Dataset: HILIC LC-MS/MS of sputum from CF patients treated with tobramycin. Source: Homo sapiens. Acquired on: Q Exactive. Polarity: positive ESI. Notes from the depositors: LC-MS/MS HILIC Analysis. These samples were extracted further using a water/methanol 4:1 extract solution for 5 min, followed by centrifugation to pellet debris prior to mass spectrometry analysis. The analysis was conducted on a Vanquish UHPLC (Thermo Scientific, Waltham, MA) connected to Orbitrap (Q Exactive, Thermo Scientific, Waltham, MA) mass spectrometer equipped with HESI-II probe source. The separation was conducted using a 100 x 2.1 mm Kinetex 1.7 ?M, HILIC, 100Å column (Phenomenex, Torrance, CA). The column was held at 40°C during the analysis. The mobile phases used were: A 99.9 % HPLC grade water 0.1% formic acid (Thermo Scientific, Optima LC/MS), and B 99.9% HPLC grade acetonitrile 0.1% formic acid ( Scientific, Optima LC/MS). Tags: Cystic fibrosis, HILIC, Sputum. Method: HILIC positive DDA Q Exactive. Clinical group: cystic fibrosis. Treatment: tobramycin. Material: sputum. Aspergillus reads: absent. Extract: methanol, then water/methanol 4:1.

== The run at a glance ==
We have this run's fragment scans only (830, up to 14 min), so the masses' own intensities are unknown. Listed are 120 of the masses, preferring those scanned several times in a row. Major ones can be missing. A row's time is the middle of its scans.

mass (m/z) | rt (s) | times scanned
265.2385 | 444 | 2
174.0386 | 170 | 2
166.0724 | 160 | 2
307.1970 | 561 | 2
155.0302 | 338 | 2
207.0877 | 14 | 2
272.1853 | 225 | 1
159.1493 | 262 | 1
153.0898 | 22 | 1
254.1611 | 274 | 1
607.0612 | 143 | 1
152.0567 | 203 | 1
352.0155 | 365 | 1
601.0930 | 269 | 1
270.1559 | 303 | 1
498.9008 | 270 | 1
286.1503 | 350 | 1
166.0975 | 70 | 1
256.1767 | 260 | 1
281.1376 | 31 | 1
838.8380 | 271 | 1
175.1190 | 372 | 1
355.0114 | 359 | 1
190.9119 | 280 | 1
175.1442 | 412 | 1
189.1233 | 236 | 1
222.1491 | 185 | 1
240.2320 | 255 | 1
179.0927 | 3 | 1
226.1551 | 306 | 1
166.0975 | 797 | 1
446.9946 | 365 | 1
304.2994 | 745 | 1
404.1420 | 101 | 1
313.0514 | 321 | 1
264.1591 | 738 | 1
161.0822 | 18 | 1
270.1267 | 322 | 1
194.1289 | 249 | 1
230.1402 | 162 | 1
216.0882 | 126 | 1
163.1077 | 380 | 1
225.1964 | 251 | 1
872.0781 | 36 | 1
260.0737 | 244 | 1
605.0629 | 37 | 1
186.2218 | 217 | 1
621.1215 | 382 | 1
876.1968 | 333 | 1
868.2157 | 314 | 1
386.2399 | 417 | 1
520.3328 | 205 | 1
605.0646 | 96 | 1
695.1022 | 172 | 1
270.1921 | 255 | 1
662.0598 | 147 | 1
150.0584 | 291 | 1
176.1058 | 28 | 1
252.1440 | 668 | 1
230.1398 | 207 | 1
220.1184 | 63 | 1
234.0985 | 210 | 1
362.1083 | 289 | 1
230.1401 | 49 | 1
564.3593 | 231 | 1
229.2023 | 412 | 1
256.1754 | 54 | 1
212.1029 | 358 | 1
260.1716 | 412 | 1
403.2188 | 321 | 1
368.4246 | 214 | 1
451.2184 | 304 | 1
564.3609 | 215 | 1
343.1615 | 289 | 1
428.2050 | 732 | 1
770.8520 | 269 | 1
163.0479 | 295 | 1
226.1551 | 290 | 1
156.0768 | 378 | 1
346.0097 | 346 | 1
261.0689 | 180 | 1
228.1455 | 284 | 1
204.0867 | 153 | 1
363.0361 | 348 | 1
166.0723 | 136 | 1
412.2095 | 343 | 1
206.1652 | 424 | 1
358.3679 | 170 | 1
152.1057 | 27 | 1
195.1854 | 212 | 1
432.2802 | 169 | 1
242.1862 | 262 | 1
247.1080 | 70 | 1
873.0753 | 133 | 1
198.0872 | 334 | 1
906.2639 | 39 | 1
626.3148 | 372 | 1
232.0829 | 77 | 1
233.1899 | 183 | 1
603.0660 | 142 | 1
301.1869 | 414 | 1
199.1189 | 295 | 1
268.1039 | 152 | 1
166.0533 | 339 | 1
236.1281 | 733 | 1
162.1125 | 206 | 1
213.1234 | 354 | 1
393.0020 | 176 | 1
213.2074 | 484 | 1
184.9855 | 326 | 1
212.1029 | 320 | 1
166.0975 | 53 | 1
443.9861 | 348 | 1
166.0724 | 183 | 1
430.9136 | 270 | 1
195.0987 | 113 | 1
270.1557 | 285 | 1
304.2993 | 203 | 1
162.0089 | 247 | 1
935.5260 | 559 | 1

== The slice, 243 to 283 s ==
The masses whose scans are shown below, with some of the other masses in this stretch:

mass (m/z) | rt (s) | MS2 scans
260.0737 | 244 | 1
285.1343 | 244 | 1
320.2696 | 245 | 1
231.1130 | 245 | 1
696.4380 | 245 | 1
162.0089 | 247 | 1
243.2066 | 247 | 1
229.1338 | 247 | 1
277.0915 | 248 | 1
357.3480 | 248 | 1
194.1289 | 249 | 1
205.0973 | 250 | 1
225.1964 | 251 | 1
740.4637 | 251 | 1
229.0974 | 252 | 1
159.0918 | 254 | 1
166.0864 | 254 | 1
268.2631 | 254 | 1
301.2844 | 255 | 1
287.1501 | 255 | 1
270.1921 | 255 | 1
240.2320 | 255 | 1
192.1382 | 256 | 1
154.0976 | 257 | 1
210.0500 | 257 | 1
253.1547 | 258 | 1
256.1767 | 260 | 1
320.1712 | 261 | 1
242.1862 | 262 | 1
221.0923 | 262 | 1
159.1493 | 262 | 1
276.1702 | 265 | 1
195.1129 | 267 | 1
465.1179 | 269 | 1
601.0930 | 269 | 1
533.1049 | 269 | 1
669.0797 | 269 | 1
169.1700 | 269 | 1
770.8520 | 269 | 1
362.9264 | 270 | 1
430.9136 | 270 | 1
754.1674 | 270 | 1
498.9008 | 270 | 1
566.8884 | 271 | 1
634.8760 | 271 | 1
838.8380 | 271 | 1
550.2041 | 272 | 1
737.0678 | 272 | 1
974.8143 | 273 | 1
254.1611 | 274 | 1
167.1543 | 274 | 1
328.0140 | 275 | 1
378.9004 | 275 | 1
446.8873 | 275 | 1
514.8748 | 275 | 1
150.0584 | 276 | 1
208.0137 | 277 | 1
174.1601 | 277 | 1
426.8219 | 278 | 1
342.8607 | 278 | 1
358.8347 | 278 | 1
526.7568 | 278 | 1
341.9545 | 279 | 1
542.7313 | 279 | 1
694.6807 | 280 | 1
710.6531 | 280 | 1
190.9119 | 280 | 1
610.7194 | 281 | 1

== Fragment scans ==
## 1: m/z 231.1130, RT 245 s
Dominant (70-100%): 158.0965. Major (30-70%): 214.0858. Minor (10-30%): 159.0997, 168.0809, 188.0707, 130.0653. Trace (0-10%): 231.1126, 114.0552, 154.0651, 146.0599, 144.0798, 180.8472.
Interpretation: Losses: H3N (ammonia) to 214.0858. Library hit: Tetrahydroharman-3-carboxylic acid; C13H14N2O2; [M+H]+; CC1NC(C(=O)O)Cc2c1[nH]c1ccccc21. (Alkaloids and derivatives / Harmala alkaloids)

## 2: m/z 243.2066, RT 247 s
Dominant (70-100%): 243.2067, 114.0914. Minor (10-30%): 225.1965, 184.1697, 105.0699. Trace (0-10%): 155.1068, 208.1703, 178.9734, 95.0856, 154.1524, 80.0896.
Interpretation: Assigned product ions: 225.1965 C13H25N2O+, 208.1703 C13H22NO+, 184.1697 C11H22NO+, 155.1068 C9H15O2+, 114.0914 C6H12NO+, 105.0699 C8H9+. Ion C13H27N2O2+, likely [M+H]+ of C13H26N2O2; structure open.
Possible structures for C13H26N2O2 [M+H]+ (probability): 6-amino-N-(6-oxoheptyl)hexanamide, CC(=O)CCCCCNC(=O)CCCCCN 0.10 | CCCCCCC(=O)NCCCCNC(C)=O (in silico) 0.04 | not listed 0.86

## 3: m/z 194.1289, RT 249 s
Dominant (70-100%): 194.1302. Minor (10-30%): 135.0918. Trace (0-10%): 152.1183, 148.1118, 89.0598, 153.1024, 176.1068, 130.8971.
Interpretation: Ion formula C10H16N3O+; adduct and structure open.

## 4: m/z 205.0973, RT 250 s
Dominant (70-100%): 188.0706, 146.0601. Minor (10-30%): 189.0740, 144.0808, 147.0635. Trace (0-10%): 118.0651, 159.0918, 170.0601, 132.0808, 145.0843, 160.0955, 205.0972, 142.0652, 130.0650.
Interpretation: The precursor loses H3N (ammonia) to 188.0706, CH2O2 (formic acid (or H2O + CO)) to 159.0918. Characteristic ions: 159.0918 tryptophan immonium. Level 2: Tryptophan | C11H12N2O2 | [M+H]+ | NC(Cc1c[nH]c2ccccc12)C(=O)O The spectrum does not separate it from O=C(O)CNCc1c[nH]c2ccccc12. Compound class: Organoheterocyclic compounds > Indoles and derivatives.

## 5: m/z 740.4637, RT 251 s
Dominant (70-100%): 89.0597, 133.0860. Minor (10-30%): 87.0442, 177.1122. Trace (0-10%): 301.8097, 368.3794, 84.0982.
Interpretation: Assigned ions: 177.1122 C8H17O4+, 133.0860 C6H13O3+, 89.0597 C4H9O2+, 87.0442 C4H7O2+. Likely HO-PEG16-OH, OCCOCCOCCOCCOCCOCCOCCOCCOCCOCCOCCOCCOCCOCCOCCOCCO (C32H66O17, [M+NH4]+). Class: Organooxygen compounds.
Possible structures for C32H66O17 [M+NH4]+ (probability): HO-PEG16-OH, OCCOCCOCCOCCOCCOCCOCCOCCOCCOCCOCCOCCOCCOCCOCCOCCO 0.83 | not listed 0.17

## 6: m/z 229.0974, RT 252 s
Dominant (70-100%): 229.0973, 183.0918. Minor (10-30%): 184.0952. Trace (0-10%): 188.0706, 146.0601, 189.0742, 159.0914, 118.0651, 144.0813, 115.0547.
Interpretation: Best ion formula, uncertain: C13H13N2O2+.

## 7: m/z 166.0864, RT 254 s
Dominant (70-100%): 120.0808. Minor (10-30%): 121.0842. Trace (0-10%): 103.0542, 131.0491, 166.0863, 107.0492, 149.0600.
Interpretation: C9H11NO2, seen as [M+H]+. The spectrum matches Phenylalanine, NC(Cc1ccccc1)C(=O)O (MSI level 2). Compound class: Organic acids and derivatives > Carboxylic acids and derivatives.

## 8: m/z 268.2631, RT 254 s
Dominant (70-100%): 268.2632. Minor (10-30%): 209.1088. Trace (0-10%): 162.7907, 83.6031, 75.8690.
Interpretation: Best ion formula, uncertain: C17H34NO+. Possibly formed in the source.

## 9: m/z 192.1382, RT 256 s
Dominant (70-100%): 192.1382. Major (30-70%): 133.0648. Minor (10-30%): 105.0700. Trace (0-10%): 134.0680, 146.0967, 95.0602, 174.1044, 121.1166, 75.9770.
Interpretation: Fragments: 146.0967 C10H12N+, 133.0648 C9H9O+, 105.0700 C8H9+. Ion formula C12H18NO+; adduct and structure open.
Possible structures for C12H18NO [M]+ (probability): trimethyl-[2-(4-methylphenyl)-2-oxoethyl]azanium, Cc1ccc(C(=O)C[N+](C)(C)C)cc1 0.22 | not listed 0.78

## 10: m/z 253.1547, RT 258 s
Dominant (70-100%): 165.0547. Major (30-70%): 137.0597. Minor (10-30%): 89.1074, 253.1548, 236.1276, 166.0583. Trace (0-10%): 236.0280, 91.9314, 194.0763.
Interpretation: Ion C13H21N2O3+, likely [M+H]+ of C13H20N2O3; structure open.

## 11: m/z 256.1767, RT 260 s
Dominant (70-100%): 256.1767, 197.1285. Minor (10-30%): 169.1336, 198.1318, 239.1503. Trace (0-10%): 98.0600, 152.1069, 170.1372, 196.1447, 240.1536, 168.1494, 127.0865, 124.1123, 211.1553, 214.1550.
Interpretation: Assigned product ions: 197.1285 C10H17N2O2+, 169.1336 C9H17N2O+. Ion C11H22N5O2+, likely [M+H]+ of C11H21N5O2; structure open. Class: Carboxylic acids and derivatives.
Possible structures for C11H21N5O2 [M+H]+ (probability): CC(C)C1NC(=O)C(CCCNC(=N)N)NC1=O (in silico) 0.18 | not listed 0.82

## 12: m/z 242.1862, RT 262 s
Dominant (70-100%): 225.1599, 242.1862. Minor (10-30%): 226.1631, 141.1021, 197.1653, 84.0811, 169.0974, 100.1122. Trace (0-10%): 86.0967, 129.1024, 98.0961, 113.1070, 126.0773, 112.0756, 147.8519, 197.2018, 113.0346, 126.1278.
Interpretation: Ion C12H24N3O2+, likely [M+H]+ of C12H23N3O2; structure open.
Possible structures for C12H23N3O2 [M+H]+ (probability): 3-(4-aminobutyl)-6-(2-methylpropyl)piperazine-2,5-dione, CC(C)CC1NC(=O)C(CCCCN)NC1=O 0.40 | 3-(4-aminobutyl)-6-[(2S)-butan-2-yl]piperazine-2,5-dione, CCC(C)C1NC(=O)C(CCCCN)NC1=O (in silico) 0.10 | not listed 0.50

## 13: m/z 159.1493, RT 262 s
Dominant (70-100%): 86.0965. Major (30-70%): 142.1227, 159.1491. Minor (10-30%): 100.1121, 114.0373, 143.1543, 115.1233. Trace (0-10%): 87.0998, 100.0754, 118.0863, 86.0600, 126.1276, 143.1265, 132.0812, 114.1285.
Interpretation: Neutral losses: NH3 to 142.1227. Peaks explained: 142.1227 C8H16NO+, 115.1233 C6H15N2+, 100.1121 C6H14N+, 100.0754 C5H10NO+, 86.0965 C5H12N+, 86.0600 C4H8NO+. Likely C3:0 Cadaverine, CCC(=O)NCCCCCN (C8H18N2O, [M+H]+). Class: Carboxylic acids and derivatives.
Possible structures for C8H18N2O [M+H]+ (probability): C3:0 Cadaverine, CCC(=O)NCCCCCN 0.81 | not listed 0.19

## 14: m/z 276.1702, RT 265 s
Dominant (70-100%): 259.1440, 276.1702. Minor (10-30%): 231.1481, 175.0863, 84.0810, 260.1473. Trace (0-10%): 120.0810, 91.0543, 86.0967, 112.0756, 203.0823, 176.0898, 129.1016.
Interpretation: Ion formula C15H22N3O2+; adduct and structure open. Class: Carboxylic acids and derivatives.
Possible structures for C15H21N3O2 [M+H]+ (probability): 3-(4-aminobutyl)-6-benzylpiperazine-2,5-dione, NCCCCC1NC(=O)C(Cc2ccccc2)NC1=O 0.39 | not listed 0.61

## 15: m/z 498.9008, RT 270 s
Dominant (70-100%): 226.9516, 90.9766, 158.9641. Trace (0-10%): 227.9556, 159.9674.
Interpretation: Reads as salt cluster ion.

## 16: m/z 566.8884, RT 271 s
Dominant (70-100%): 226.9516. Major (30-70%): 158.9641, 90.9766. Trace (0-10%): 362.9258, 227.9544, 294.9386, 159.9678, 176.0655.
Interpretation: Reads as salt cluster ion.

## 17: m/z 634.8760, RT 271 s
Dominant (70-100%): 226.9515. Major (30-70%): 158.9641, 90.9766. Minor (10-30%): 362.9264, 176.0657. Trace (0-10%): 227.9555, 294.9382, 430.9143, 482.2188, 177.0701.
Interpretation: Reads as salt cluster ion.

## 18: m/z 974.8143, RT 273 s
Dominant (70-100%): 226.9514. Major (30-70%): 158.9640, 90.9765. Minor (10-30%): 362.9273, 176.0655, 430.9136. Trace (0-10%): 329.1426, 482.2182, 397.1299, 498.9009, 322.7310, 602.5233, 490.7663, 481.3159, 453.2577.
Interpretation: Reads as salt cluster ion.

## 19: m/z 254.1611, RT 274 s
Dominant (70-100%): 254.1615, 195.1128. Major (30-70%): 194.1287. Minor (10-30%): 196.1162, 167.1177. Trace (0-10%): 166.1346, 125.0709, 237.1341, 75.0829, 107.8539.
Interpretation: [M+H]+ of C11H19N5O2; a weak lead is Verpacamide A, NC(N)=NCCCC1NC(=O)C2CCCN2C1=O or something close to it. Class: Carboxylic acids and derivatives.

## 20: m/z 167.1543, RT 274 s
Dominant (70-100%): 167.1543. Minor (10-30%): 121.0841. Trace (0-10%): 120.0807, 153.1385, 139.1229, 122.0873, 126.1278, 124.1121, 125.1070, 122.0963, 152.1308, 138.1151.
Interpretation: Neutral losses: C2H4 to 139.1229. Best ion formula, uncertain: C10H19N2+.

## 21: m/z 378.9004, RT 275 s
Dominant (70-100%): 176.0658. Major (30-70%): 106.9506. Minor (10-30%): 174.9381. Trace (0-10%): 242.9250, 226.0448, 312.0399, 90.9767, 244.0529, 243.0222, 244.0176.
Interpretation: Reads as salt cluster ion (C5H5O10Na5K+).

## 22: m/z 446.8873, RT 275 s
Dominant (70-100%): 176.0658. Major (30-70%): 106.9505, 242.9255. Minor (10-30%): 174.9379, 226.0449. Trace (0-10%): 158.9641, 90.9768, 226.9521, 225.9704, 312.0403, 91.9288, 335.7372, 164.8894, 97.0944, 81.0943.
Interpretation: Reads as inorganic or metal-containing ion.

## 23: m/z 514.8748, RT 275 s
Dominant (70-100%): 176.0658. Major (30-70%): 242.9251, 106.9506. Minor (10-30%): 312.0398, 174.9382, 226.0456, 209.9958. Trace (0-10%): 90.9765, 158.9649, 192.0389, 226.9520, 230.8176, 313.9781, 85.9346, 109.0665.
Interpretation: Reads as inorganic or metal-containing ion.

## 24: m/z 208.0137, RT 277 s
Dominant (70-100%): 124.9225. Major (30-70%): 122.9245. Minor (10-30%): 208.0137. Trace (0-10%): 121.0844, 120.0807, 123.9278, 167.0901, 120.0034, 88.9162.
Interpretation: Reads as inorganic or metal-containing ion.

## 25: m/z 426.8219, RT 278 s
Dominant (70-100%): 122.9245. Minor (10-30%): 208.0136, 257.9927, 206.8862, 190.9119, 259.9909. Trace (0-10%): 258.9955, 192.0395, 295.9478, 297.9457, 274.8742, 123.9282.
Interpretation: Reads as inorganic or metal-containing ion.

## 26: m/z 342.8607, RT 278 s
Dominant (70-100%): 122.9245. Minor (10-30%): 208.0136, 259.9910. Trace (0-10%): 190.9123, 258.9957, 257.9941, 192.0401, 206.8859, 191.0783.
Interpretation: Reads as inorganic or metal-containing ion.

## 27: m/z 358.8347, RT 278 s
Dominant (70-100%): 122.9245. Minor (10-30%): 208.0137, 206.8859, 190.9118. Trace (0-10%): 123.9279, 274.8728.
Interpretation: Reads as inorganic or metal-containing ion.

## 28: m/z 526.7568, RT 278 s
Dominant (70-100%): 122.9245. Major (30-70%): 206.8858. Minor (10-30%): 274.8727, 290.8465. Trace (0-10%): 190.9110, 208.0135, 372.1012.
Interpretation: Reads as inorganic or metal-containing ion.

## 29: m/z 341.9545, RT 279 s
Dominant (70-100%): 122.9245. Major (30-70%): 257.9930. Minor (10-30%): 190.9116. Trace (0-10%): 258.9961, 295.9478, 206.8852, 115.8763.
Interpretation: Reads as inorganic or metal-containing ion.

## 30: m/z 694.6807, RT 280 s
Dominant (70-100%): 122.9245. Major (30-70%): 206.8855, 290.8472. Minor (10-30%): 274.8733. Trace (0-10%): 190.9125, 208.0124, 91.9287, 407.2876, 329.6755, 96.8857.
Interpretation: Reads as inorganic or metal-containing ion.

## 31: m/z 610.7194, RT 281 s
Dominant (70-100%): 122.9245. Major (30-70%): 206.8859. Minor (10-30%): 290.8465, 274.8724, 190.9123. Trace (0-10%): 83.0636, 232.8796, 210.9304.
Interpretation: Reads as inorganic or metal-containing ion.

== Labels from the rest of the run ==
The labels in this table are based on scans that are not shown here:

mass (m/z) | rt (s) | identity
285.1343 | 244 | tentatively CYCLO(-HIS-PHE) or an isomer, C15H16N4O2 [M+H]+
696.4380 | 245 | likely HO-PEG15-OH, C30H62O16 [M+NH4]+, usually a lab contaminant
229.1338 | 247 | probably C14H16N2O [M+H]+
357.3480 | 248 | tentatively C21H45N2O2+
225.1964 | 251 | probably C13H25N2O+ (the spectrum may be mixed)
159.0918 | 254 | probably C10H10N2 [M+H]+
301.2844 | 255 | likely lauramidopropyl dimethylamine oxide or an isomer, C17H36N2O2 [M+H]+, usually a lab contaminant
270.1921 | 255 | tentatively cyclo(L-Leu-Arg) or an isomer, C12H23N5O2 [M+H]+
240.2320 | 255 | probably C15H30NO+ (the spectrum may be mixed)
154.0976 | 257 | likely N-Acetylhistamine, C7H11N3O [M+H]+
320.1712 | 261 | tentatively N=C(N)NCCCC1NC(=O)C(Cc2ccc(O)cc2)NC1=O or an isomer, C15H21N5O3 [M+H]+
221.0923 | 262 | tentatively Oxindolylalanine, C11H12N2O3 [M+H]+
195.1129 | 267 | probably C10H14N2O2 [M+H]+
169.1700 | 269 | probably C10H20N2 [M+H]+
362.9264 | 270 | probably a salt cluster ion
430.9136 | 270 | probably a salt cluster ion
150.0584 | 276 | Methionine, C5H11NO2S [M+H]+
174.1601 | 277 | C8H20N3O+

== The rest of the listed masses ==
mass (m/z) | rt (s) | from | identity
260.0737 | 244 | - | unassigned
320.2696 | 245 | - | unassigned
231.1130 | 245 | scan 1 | putatively Tetrahydroharman-3-carboxylic acid, C13H14N2O2 [M+H]+
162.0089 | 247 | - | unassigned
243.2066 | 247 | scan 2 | probably C13H26N2O2 [M+H]+
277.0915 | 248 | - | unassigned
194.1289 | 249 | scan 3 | C10H16N3O+
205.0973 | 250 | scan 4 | putatively Tryptophan or an isomer, C11H12N2O2 [M+H]+
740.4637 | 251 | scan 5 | likely HO-PEG16-OH, C32H66O17 [M+NH4]+, usually a lab contaminant
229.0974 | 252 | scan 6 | tentatively C13H13N2O2+
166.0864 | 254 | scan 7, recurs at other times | putatively Phenylalanine, C9H11NO2 [M+H]+ (perhaps background, or a peak's tail)
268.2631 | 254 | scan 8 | tentatively C17H34NO+
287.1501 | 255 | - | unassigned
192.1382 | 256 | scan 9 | C12H18NO+
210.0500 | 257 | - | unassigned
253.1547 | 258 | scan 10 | probably C13H20N2O3 [M+H]+
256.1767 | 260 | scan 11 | probably C11H21N5O2 [M+H]+
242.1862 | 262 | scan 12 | probably C12H23N3O2 [M+H]+
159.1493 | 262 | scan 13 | likely C3:0 Cadaverine, C8H18N2O [M+H]+
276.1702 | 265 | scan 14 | C15H22N3O2+
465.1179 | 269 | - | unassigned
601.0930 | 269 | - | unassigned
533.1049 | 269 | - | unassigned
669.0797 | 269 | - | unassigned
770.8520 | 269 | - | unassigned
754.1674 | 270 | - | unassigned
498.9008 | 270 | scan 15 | probably a salt cluster ion
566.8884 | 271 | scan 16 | probably a salt cluster ion
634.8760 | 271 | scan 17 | probably a salt cluster ion
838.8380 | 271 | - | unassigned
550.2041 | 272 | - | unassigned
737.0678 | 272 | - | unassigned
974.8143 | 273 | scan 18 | probably a salt cluster ion
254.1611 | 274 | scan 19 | tentatively Verpacamide A or an isomer, C11H19N5O2 [M+H]+
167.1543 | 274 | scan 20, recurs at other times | tentatively C10H19N2+ (perhaps background, or a peak's tail)
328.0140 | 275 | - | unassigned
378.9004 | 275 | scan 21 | probably a salt cluster ion
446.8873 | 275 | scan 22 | probably an inorganic or metal-containing ion
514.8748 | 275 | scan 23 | probably an inorganic or metal-containing ion
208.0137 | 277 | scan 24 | probably an inorganic or metal-containing ion
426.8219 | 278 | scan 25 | probably an inorganic or metal-containing ion
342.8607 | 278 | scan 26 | probably an inorganic or metal-containing ion
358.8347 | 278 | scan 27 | probably an inorganic or metal-containing ion
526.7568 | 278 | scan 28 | probably an inorganic or metal-containing ion
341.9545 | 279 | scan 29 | probably an inorganic or metal-containing ion
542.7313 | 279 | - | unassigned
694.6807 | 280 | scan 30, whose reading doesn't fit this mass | unassigned
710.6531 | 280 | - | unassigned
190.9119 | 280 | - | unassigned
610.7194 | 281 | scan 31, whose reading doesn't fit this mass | unassigned